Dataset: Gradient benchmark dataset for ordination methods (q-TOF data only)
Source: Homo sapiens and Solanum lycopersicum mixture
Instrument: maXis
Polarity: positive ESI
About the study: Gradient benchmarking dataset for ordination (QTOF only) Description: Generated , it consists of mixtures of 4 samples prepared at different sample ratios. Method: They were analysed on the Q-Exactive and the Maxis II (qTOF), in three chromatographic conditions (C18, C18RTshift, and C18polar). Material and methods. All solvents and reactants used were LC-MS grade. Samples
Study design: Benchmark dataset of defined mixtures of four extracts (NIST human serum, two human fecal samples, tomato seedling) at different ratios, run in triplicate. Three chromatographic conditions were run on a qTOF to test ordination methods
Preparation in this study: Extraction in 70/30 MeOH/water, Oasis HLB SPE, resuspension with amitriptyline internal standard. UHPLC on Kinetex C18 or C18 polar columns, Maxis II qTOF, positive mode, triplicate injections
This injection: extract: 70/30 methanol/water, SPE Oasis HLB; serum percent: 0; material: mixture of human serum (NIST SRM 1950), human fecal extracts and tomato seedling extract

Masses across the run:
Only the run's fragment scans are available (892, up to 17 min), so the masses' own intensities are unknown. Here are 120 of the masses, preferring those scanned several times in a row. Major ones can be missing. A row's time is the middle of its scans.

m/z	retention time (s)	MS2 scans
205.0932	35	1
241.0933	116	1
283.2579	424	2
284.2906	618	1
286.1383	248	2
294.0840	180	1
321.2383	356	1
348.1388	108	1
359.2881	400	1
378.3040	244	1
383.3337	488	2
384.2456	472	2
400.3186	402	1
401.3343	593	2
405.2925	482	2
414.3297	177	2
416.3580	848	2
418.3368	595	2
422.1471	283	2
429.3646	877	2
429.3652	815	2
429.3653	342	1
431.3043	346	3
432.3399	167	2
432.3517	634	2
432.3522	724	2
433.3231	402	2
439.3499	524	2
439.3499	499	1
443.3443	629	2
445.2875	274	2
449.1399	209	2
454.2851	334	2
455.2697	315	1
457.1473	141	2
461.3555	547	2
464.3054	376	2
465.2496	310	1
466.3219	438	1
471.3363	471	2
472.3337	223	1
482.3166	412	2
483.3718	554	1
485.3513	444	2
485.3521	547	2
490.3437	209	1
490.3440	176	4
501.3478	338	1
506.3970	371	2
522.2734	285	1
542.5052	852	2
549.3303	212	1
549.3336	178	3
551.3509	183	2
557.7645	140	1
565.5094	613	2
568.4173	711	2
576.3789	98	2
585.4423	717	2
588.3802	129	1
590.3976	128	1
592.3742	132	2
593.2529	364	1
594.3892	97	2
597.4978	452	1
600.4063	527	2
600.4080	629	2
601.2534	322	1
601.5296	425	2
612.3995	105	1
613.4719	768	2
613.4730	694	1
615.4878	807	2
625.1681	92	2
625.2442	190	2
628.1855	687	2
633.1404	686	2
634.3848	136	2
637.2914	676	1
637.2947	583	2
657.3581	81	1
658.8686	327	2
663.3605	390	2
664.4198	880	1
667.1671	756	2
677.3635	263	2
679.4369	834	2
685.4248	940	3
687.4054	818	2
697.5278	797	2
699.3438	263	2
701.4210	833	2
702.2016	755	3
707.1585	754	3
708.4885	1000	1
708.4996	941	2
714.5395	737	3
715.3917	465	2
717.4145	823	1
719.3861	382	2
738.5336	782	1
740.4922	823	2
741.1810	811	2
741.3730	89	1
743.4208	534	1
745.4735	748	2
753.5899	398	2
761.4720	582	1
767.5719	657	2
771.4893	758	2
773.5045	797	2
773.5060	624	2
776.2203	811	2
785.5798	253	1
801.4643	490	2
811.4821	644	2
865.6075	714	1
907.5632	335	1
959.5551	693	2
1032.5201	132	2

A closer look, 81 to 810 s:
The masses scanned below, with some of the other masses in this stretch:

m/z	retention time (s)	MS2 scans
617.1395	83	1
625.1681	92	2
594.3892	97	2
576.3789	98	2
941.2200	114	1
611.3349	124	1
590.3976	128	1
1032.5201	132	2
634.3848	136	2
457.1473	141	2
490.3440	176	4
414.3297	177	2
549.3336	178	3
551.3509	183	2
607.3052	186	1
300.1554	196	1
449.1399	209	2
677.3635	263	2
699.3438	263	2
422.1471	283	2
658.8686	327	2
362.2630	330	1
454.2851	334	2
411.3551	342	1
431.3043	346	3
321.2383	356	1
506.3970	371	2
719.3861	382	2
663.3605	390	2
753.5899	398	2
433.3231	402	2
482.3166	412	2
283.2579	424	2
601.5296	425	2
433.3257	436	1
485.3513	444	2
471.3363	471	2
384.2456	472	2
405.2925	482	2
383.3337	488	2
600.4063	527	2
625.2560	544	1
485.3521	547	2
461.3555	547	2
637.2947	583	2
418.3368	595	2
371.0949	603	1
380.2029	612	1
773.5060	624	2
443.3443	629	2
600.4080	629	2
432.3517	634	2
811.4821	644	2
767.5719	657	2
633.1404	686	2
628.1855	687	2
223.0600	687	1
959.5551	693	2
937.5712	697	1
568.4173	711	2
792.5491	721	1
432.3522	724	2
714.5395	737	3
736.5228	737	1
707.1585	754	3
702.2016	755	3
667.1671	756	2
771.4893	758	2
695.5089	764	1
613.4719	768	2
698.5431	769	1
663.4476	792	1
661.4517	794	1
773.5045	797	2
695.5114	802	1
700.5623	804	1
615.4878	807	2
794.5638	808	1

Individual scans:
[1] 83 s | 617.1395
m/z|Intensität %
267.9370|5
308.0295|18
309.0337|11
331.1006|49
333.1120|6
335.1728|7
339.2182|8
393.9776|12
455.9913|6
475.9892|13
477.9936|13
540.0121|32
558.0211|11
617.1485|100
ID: Tentatively kaempferol-3-O-rutinoside, CC1OC(OCC2OC(Oc3c(-c4ccc(O)cc4)oc4cc(O)cc(O)c4c3=O)C(O)C(O)C2O)C(O)C(O)C1O or a related isomer (C27H30O15, [M+Na]+). Estimated probability 0.65.

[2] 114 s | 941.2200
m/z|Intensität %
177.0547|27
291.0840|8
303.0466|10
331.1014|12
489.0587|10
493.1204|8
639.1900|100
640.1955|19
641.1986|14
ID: Tentatively CC1OC(OCC2OC(Oc3c(-c4ccc(O)c(O)c4)oc4cc(O)cc(O)c4c3=O)C(OC3OC(COC(=O)C=Cc4ccc(O)cc4)C(O)C(O)C3O)C(O)C2O)C(O)C(O)C1O or a related isomer (C42H46O23, [M+Na]+). Estimated probability 0.53.

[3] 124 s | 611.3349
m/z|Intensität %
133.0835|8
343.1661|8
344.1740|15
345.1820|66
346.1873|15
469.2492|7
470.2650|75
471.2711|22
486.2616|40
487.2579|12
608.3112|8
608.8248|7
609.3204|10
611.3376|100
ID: Ion formula probably C34H52KO7+. This ion alone may not settle the call. Estimated probability 0.67.

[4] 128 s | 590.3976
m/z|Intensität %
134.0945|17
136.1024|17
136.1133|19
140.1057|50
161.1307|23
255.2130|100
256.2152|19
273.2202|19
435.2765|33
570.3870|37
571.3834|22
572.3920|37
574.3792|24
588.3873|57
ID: C34H56NO7+; most likely C34H55NO7 as [M+H]+. No structure assigned. Estimated probability 0.75.

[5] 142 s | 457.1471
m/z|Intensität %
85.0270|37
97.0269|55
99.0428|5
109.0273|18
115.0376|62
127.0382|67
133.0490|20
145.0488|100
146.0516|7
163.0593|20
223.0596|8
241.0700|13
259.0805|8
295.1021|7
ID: Ion formula probably C22H26NaO9+. This spectrum alone may not be enough to confirm it. Estimated probability 0.53.

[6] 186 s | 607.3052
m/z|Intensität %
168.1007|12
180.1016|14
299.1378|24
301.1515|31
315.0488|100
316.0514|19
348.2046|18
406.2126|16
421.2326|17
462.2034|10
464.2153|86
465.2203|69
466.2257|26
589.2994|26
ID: C33H43N4O7+; most likely C33H42N4O7 as [M+H]+. No structure assigned. Estimated probability 0.85.

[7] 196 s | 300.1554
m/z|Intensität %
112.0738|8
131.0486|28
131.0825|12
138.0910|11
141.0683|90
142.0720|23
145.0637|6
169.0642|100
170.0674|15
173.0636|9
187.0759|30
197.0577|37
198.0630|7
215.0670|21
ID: Tentatively O=C(C=CC=CC=Cc1ccc(O)c(O)c1)N1CCCCC1 or a related isomer (C18H21NO3, [M+H]+). Estimated probability 0.52.
Candidates for C18H21NO3 [M+H]+, with the chance of each: O=C(C=CC=CC=Cc1ccc(O)c(O)c1)N1CCCCC1 (0.41); not listed (0.59)

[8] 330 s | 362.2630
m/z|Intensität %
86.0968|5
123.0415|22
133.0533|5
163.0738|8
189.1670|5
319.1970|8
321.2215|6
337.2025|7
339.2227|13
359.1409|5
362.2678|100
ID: Ion formula probably C20H37NNaO3+. This ion alone may not settle the call.

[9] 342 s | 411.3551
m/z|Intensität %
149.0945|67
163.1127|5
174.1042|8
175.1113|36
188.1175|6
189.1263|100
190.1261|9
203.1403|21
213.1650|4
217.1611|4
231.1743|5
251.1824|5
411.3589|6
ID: A weak lead: FA 18:1 amide of lysine, C24H46N2O3, [M+H]+. This scan alone may not settle the call. Estimated probability 0.60.

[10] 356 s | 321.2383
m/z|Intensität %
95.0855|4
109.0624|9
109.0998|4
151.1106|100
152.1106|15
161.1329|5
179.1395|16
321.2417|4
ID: Ion formula probably C20H33O3+. Estimated probability 0.59.

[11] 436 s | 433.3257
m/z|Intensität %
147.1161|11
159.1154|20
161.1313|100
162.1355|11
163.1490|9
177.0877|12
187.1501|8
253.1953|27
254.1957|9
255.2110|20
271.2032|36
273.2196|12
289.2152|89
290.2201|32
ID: [M+H]+ of C27H44O4; probably Chlorogenin, CC1CCC2(OC1)OC1CC3C4CC(O)C5CC(O)CCC5(C)C4CCC3(C)C1C2C or a near isomer. Estimated probability 0.84. Likely class: Prenol lipids.

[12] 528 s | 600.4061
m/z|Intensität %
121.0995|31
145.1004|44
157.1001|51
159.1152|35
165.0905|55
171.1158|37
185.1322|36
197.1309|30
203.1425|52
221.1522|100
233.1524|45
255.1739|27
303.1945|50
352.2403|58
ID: A weak lead: LPC 24:4, C32H58NO7P, [M+H]+. This scan alone may not settle the call. Estimated probability 0.70.

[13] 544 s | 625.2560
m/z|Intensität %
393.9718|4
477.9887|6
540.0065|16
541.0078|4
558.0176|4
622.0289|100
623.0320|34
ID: Ion formula probably C36H37N2O8+. Some main peaks are unassigned, so the spectrum may be mixed.

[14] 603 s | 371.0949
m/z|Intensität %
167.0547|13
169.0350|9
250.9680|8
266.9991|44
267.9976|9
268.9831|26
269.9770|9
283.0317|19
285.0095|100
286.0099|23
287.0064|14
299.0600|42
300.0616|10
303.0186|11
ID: Reads as siloxane background ion. Estimated probability 0.95.

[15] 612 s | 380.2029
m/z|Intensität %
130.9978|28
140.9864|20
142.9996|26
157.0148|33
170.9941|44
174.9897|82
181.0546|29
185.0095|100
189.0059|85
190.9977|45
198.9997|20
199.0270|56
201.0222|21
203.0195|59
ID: Reads as metal adduct ion. Estimated probability 0.60.

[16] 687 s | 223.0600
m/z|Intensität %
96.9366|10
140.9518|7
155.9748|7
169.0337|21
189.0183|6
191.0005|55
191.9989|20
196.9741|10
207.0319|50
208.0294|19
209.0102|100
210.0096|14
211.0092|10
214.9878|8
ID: The ion is C11H11O5+. Possibly formed in the source. Some main peaks are unassigned, so the spectrum may be mixed.

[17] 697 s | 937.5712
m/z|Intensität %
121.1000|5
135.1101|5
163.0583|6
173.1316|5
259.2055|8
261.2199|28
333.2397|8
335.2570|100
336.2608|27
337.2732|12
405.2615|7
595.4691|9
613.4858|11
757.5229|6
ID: Ion formula probably C51H86O13P+. This ion alone may not settle the call. Estimated probability 0.58.

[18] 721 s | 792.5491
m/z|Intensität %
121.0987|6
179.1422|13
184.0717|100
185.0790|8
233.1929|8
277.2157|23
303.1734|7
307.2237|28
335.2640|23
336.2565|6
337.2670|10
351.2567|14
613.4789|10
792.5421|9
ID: Ion formula probably C45H79NO8P+.

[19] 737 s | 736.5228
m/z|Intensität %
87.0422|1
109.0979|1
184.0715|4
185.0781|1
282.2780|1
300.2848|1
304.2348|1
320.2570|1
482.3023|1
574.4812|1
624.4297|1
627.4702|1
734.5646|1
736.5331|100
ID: Ion formula probably C42H75NO7P+. This scan alone may not settle the call. Estimated probability 0.68.

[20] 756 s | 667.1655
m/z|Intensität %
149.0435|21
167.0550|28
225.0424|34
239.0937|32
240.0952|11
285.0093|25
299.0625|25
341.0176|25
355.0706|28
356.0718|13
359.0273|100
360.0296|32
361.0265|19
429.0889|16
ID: Reads as siloxane background ion. Estimated probability 0.95.

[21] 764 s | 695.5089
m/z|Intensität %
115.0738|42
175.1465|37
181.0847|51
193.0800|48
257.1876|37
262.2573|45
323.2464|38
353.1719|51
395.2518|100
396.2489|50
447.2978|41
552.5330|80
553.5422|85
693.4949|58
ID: Ion formula probably C40H71O9+. This ion alone may not settle the call.

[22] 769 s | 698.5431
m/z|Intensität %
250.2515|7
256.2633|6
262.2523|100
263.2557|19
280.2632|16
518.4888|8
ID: Ion formula probably C42H74NaO6+. What was isolated is the M+1 isotope of that ion.

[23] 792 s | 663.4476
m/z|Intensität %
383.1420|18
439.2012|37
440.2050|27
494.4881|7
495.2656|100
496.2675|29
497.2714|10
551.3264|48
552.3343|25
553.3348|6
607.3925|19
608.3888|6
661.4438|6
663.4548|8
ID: [M+H]+ of C42H63O4P, probably Tris(2,4-di-tert-butylphenyl)phosphate, CC(C)(C)c1ccc(OP(=O)(Oc2ccc(C(C)(C)C)cc2C(C)(C)C)Oc2ccc(C(C)(C)C)cc2C(C)(C)C)c(C(C)(C)C)c1. Estimated probability 0.83. Likely class: Organic phosphoric acids and derivatives.
Candidates for C42H63O4P [M+H]+, with the chance of each: Tris(2,4-di-tert-butylphenyl)phosphate, CC(C)(C)c1ccc(OP(=O)(Oc2ccc(C(C)(C)C)cc2C(C)(C)C)Oc2ccc(C(C)(C)C)cc2C(C)(C)C)c(C(C)(C)C)c1 (0.83); not listed (0.17)

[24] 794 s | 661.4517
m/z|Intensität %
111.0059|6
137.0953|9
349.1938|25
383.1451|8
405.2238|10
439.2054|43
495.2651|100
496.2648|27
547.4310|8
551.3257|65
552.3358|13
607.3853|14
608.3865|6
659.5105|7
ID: Ion formula probably C35H65O11+. This spectrum alone may not be enough to confirm it. Some main peaks are unassigned, so the spectrum may be mixed.

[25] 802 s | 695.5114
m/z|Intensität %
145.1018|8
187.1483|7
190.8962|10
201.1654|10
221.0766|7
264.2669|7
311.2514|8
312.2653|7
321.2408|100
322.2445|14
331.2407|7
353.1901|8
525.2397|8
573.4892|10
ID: Ion formula probably C40H71O9+. This ion alone may not settle the call. Estimated probability 0.62.

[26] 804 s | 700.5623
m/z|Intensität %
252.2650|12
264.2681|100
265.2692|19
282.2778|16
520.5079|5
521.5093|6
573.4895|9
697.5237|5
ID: A weak lead: HexCer 34:1;O2, C40H77NO8, [M+H]+. Estimated probability 0.53.

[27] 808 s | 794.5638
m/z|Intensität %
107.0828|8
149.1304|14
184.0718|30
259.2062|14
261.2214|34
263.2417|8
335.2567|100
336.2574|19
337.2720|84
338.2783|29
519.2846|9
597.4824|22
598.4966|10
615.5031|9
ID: Ion formula probably C45H81NO8P+. Estimated probability 0.73.

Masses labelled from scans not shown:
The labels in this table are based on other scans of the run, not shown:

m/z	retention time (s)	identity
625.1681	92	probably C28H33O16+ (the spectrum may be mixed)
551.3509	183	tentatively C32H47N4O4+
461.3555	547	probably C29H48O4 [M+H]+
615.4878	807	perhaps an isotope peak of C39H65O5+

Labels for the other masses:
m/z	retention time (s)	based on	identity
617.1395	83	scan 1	tentatively kaempferol-3-O-rutinoside or an isomer, C27H30O15 [M+Na]+
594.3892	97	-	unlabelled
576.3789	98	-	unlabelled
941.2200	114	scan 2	tentatively CC1OC(OCC2OC(Oc3c(-c4ccc(O)c(O)c4)oc4cc(O)cc(O)c4c3=O)C(OC3OC(COC(=O)C=Cc4ccc(O)cc4)C(O)C(O)C3O)C(O)C2O)C(O)C(O)C1O or an isomer, C42H46O23 [M+Na]+
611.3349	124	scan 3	tentatively C34H52KO7+
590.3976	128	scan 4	probably C34H55NO7 [M+H]+
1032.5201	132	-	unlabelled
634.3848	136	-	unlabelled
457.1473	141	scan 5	tentatively C22H26NaO9+
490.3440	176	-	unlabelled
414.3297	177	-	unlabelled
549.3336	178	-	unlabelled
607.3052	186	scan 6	probably C33H42N4O7 [M+H]+
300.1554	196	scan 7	tentatively O=C(C=CC=CC=Cc1ccc(O)c(O)c1)N1CCCCC1 or an isomer, C18H21NO3 [M+H]+
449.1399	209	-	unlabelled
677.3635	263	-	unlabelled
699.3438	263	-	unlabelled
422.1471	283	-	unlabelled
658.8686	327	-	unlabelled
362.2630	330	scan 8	tentatively C20H37NNaO3+
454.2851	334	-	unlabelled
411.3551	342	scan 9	tentatively FA 18:1 amide of lysine, C24H46N2O3 [M+H]+
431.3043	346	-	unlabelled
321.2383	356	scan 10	tentatively C20H33O3+
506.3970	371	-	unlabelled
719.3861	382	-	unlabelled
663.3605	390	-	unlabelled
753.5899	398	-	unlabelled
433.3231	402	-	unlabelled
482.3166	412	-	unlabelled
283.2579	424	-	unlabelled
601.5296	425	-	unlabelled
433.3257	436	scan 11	likely Chlorogenin or an isomer, C27H44O4 [M+H]+
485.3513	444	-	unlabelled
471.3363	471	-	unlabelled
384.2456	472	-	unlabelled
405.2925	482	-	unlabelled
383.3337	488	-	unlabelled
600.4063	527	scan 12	tentatively LPC 24:4, C32H58NO7P [M+H]+
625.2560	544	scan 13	tentatively C36H37N2O8+ (the spectrum may be mixed)
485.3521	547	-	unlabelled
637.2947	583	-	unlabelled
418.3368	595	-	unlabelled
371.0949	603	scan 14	probably a siloxane background ion
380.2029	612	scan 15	probably a metal adduct ion
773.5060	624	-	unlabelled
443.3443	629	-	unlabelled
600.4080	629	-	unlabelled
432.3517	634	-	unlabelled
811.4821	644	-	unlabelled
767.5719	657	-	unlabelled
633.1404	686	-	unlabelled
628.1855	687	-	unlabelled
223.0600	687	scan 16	probably C11H11O5+ (the spectrum may be mixed)
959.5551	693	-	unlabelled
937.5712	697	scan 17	tentatively C51H86O13P+
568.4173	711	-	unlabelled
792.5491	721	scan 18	tentatively C45H79NO8P+
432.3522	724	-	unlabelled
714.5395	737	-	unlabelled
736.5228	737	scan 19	tentatively C42H75NO7P+
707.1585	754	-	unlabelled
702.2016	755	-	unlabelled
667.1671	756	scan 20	probably a siloxane background ion
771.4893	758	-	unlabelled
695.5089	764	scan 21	tentatively C40H71O9+
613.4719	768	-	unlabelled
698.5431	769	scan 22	perhaps an isotope peak of C42H74NaO6+
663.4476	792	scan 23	likely Tris(2,4-di-tert-butylphenyl)phosphate, C42H63O4P [M+H]+, usually a lab contaminant
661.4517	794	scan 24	tentatively C35H65O11+ (the spectrum may be mixed)
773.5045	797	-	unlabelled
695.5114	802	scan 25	tentatively C40H71O9+
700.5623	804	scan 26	tentatively HexCer 34:1;O2, C40H77NO8 [M+H]+
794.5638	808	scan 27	tentatively C45H81NO8P+